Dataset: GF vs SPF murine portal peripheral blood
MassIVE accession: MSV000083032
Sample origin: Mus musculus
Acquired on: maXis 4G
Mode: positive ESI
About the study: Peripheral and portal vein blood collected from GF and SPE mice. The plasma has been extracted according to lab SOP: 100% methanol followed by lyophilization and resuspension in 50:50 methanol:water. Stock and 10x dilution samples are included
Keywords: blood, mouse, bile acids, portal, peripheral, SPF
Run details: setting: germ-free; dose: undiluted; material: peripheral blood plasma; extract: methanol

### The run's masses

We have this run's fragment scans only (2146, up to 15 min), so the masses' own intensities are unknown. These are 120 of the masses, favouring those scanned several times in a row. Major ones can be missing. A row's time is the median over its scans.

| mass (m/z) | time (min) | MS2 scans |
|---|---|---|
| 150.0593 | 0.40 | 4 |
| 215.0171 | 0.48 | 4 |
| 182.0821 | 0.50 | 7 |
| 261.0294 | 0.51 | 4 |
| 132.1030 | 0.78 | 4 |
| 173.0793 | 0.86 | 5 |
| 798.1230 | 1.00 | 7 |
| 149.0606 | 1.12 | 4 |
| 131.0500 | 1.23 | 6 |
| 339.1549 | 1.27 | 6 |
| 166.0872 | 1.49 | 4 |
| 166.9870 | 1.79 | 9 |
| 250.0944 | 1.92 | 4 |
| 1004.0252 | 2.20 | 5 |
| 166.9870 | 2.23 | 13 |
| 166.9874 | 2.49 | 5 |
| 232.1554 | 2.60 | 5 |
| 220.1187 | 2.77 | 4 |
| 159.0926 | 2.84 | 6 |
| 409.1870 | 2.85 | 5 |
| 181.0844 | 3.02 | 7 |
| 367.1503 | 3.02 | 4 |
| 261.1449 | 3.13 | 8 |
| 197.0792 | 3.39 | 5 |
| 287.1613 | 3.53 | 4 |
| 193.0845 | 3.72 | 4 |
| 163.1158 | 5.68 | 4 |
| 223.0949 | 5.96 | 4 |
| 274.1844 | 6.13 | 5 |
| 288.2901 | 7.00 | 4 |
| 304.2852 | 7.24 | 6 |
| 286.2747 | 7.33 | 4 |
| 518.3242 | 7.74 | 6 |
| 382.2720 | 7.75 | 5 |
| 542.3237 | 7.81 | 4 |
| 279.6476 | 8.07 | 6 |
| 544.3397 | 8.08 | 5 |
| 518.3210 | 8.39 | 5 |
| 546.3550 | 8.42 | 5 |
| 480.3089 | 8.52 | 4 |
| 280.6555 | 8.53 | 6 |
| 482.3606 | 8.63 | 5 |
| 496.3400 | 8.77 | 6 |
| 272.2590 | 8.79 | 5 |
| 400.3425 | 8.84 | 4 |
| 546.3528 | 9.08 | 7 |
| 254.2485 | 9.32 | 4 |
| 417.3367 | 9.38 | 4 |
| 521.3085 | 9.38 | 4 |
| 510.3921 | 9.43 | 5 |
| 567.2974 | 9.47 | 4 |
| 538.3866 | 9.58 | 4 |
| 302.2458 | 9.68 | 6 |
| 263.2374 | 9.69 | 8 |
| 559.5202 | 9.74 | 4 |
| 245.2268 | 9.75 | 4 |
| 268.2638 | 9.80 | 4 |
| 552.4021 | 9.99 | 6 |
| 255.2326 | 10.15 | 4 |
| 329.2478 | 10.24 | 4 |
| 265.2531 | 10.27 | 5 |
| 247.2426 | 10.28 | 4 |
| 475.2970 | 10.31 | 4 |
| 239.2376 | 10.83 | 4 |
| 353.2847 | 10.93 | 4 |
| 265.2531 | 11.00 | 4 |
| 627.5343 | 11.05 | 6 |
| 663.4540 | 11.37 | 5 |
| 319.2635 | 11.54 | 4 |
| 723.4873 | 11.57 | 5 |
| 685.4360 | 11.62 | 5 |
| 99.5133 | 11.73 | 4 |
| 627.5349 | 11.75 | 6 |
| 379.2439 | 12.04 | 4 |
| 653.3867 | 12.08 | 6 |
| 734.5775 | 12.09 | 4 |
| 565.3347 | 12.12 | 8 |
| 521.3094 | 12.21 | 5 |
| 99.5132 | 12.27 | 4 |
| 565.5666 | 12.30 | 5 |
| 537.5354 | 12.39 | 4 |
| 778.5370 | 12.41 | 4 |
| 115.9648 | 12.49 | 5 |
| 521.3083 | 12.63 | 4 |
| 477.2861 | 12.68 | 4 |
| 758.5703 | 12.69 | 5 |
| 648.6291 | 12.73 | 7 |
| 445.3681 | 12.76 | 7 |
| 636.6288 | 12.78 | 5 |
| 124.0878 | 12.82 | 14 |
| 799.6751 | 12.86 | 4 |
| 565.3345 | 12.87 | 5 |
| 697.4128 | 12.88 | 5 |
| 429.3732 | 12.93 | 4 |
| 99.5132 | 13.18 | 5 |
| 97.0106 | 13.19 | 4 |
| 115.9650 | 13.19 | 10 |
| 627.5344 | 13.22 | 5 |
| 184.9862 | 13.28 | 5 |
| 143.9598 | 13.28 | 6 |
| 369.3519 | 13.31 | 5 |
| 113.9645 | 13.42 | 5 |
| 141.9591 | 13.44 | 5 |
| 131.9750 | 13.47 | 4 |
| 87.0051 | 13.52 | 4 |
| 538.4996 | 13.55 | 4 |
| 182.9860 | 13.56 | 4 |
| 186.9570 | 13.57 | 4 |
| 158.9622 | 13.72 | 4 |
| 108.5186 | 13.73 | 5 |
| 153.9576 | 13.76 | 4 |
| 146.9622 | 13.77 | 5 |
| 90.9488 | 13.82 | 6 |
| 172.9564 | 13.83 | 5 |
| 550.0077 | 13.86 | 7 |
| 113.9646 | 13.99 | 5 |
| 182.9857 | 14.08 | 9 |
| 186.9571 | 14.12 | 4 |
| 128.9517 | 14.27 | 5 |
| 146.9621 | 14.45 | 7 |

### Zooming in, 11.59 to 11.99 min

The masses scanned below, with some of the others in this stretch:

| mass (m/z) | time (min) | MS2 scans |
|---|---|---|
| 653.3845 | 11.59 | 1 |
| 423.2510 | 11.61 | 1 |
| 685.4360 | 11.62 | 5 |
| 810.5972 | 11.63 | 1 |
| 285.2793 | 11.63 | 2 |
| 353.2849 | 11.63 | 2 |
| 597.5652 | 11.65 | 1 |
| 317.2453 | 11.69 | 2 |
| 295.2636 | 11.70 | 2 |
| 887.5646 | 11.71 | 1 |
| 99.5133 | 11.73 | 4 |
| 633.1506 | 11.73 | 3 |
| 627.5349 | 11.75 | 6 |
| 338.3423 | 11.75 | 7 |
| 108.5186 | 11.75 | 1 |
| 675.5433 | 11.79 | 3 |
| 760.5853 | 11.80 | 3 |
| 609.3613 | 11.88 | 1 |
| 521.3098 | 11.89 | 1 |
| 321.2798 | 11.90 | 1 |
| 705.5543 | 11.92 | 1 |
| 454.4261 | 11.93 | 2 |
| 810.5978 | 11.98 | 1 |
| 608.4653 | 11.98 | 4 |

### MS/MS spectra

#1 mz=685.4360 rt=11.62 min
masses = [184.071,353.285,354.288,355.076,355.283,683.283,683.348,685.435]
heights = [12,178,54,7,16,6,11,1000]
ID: Tentatively Tris(2,4-di-tert-butylphenyl)phosphate, CC(C)(C)c1ccc(OP(=O)(Oc2ccc(C(C)(C)C)cc2C(C)(C)C)Oc2ccc(C(C)(C)C)cc2C(C)(C)C)c(C(C)(C)C)c1 or a related isomer (C42H63O4P, [M+Na]+). This ion alone may not settle the call. Estimated probability 0.54.

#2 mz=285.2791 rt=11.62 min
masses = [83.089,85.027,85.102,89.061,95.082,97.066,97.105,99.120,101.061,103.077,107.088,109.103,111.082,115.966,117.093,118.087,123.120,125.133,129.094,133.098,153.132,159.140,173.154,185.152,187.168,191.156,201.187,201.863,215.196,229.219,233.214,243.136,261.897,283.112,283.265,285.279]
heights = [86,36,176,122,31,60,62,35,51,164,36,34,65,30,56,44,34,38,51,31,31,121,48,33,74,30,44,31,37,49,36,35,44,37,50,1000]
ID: Likely formula C18H36O2 ([M+H]+, ion C18H37O2+).

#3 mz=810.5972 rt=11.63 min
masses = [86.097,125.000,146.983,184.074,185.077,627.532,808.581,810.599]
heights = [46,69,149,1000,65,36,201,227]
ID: Likely formula C46H84NO8P ([M+H]+, ion C46H85NO8P+). Estimated probability 0.94. Class: Glycerophospholipids.
Peak assignments:
  m/z 86.097 C5H12N+
  m/z 125.000 C2H6O4P+
  m/z 184.074 C5H15NO4P+
  m/z 810.599 C46H85NO8P+ (precursor)

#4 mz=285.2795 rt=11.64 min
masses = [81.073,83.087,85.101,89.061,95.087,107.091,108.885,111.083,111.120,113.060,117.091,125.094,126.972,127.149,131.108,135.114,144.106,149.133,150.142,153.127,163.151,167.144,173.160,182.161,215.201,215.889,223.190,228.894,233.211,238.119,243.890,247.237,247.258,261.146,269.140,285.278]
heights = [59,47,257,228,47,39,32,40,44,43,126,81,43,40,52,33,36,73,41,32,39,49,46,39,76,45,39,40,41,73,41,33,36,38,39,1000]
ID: Composition C18H37O2+; not identified further.

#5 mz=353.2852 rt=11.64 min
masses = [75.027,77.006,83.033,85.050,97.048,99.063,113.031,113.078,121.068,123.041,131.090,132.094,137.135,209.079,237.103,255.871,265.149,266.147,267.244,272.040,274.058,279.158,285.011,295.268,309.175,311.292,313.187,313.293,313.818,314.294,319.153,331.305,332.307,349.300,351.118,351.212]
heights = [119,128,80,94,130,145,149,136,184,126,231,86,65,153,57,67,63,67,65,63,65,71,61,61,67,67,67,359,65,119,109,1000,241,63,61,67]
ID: By mass alone: 137.135 C10H17+.

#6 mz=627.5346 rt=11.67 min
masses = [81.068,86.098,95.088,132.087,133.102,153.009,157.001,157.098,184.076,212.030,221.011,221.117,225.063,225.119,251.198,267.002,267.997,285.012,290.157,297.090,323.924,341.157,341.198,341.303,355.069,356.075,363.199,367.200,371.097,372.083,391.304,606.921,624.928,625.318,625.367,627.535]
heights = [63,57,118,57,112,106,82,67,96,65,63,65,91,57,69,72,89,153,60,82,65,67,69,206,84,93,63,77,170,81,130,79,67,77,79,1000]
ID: By mass alone: 133.102 C10H13+, 86.098 C5H12N+.

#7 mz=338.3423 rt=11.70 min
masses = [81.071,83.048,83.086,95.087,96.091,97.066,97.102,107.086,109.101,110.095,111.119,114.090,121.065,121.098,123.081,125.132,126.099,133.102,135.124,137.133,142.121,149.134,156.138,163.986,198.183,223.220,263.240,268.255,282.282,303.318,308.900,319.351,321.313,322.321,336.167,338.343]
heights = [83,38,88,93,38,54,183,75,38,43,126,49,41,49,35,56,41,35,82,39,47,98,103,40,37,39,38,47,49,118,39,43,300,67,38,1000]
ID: Composition C22H44NO+; not identified further.

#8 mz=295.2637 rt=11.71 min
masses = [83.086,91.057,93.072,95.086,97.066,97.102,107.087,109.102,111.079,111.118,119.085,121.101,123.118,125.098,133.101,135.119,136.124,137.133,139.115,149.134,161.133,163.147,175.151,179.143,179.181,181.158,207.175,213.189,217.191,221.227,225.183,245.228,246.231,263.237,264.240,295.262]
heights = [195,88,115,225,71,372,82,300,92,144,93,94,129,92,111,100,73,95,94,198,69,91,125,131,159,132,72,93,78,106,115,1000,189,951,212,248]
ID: Composition C19H35O2+; not identified further. Estimated probability 1.00. Class: Fatty Acyls.
Peak assignments:
  m/z 83.086 C6H11+
  m/z 93.072 C7H9+
  m/z 95.086 C7H11+
  m/z 97.066 C6H9O+
  m/z 97.102 C7H13+
  m/z 107.087 C8H11+
  m/z 109.102 C8H13+
  m/z 111.118 C8H15+
  m/z 121.101 C9H13+
  m/z 123.118 C9H15+
  m/z 125.098 C8H13O+
  m/z 133.101 C10H13+
  m/z 135.119 C10H15+
  m/z 137.133 C10H17+
  m/z 149.134 C11H17+
  m/z 161.133 C12H17+
  m/z 179.143 C12H19O+
  m/z 179.181 C13H23+
  m/z 181.158 C12H21O+
  m/z 207.175 C14H23O+
  m/z 221.227 C16H29+
  m/z 245.228 C18H29+
  m/z 263.237 C18H31O+
  m/z 295.262 C19H35O2+ (precursor)

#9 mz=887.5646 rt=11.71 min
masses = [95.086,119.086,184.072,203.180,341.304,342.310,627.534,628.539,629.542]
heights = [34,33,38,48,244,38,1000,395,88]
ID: Likely formula C47H83O13P ([M+H]+, ion C47H84O13P+). Estimated probability 0.98. Class: Glycerophospholipids.
Peak assignments:
  m/z 203.180 C15H23+
  m/z 341.304 C21H41O3+

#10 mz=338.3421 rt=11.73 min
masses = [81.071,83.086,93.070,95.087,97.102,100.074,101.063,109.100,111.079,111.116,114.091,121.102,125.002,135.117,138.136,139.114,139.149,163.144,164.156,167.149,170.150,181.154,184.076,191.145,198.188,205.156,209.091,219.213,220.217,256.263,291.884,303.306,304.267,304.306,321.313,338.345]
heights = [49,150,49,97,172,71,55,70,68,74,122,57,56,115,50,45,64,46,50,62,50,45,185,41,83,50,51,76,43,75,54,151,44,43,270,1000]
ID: Mass differences fit H2O + NH3 to 303.306. By mass alone: 139.149 C10H19+, 139.114 C9H15O+, 121.102 C9H13+, 111.116 C8H15+, 97.102 C7H13+, 95.087 C7H11+, 83.086 C6H11+, 81.071 C6H9+.

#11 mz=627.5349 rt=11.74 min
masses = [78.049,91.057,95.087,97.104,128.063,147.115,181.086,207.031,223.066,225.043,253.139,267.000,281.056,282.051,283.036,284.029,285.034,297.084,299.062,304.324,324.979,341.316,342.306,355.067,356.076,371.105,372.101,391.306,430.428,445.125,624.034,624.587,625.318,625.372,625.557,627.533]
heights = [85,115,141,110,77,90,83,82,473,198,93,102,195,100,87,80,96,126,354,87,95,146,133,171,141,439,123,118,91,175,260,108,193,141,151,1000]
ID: By mass alone: 95.087 C7H11+.

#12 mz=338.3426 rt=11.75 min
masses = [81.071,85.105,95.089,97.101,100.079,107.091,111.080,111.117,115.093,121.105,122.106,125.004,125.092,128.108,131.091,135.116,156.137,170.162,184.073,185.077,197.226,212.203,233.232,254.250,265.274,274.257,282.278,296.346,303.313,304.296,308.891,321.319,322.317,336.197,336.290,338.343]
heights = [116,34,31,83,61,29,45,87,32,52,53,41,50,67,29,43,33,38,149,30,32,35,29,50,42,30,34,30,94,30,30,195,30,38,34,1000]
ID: Mass differences fit NH3 to 321.319. By mass alone: 111.117 C8H15+, 97.101 C7H13+, 81.071 C6H9+.

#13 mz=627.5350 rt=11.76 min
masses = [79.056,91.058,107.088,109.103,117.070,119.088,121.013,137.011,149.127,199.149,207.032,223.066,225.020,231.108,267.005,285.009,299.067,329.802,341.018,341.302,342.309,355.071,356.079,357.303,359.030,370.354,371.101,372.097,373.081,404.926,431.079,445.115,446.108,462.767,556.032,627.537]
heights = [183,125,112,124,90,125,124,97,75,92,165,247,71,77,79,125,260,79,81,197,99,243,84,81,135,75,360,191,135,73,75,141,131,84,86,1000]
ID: Best ion formula, uncertain: C41H71O4+. This spectrum alone may not be enough to confirm it. Some main peaks are unassigned, so the spectrum may be mixed.

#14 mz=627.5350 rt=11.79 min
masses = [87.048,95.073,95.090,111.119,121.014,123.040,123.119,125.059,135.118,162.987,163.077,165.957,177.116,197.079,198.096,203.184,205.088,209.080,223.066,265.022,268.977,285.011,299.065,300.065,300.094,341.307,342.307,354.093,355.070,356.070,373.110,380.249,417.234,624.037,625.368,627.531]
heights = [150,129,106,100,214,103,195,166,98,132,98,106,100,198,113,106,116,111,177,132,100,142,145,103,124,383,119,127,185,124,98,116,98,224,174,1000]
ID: By mass alone: 135.118 C10H15+, 111.119 C8H15+.

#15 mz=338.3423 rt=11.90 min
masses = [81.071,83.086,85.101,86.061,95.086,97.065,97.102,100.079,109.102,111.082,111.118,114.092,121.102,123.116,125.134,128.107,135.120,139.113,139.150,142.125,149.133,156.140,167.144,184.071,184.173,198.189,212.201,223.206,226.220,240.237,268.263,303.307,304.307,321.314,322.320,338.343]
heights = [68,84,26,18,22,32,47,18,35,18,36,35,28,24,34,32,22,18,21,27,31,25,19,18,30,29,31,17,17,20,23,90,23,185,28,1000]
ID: Composition C22H44NO+; not identified further. Estimated probability 1.00. Class: Fatty Acyls.
Peak assignments:
  m/z 81.071 C6H9+
  m/z 83.086 C6H11+
  m/z 85.101 C6H13+
  m/z 86.061 C4H8NO+
  m/z 95.086 C7H11+
  m/z 97.065 C6H9O+
  m/z 97.102 C7H13+
  m/z 109.102 C8H13+
  m/z 111.082 C7H11O+
  m/z 111.118 C8H15+
  m/z 114.092 C6H12NO+
  m/z 121.102 C9H13+
  m/z 125.134 C9H17+
  m/z 128.107 C7H14NO+
  m/z 139.113 C9H15O+
  m/z 139.150 C10H19+
  m/z 149.133 C11H17+
  m/z 156.140 C9H18NO+
  m/z 167.144 C11H19O+
  m/z 212.201 C13H26NO+
  m/z 223.206 C15H27O+
  m/z 268.263 C17H34NO+
  m/z 303.307 C22H39+
  m/z 338.343 C22H44NO+ (precursor)

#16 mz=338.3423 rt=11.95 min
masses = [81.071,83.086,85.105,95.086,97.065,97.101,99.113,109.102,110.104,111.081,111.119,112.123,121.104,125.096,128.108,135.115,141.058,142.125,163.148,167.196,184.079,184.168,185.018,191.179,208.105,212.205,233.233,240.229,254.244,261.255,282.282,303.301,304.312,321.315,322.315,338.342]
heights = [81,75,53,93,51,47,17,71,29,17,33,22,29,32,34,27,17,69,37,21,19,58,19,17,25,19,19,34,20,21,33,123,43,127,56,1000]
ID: Tentatively the lipid FA 22:1 amide (C22H43NO, [M+H]+). Estimated probability 0.60.
Peak assignments:
  m/z 81.071 C6H9+
  m/z 83.086 C6H11+
  m/z 95.086 C7H11+
  m/z 97.065 C6H9O+
  m/z 97.101 C7H13+
  m/z 109.102 C8H13+
  m/z 111.081 C7H11O+
  m/z 111.119 C8H15+
  m/z 125.096 C8H13O+
  m/z 128.108 C7H14NO+
  m/z 142.125 C8H16NO+
  m/z 163.148 C12H19+
  m/z 282.282 C18H36NO+
  m/z 321.315 C22H41O+
  m/z 338.342 C22H44NO+ (precursor)

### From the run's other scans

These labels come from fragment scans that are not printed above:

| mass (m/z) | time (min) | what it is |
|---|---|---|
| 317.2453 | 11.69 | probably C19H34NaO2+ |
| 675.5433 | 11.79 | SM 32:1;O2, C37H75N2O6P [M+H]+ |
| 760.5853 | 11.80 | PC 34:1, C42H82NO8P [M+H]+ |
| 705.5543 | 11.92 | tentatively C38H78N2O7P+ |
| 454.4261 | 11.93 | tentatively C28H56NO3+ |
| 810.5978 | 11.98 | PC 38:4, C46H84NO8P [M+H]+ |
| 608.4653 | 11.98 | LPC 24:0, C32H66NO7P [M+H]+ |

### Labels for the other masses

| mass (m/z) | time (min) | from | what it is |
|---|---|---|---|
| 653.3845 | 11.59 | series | probably a PEG-type polymer or detergent, one of a series 44.026 Da apart in neutral mass |
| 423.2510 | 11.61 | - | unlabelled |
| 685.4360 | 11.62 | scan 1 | tentatively Tris(2,4-di-tert-butylphenyl)phosphate or an isomer, C42H63O4P [M+Na]+, usually a lab contaminant |
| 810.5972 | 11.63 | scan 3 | probably C46H84NO8P [M+H]+ |
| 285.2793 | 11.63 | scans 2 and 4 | probably C18H36O2 [M+H]+ |
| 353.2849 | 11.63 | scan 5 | unlabelled |
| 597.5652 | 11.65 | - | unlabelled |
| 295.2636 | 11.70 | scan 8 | C19H35O2+ |
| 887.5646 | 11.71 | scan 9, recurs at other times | probably C47H83O13P [M+H]+ (perhaps background, or a peak's tail) |
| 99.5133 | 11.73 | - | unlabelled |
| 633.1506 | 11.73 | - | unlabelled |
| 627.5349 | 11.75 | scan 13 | tentatively C41H71O4+ (the spectrum may be mixed) |
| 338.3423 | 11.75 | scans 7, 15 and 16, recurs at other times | tentatively FA 22:1 amide, C22H43NO [M+H]+, usually a lab contaminant (perhaps background, or a peak's tail) |
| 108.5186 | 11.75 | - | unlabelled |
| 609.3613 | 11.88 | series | probably a PEG-type polymer or detergent, one of a series 44.026 Da apart in neutral mass |
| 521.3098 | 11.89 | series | probably a PEG-type polymer or detergent, one of a series 44.026 Da apart in neutral mass |
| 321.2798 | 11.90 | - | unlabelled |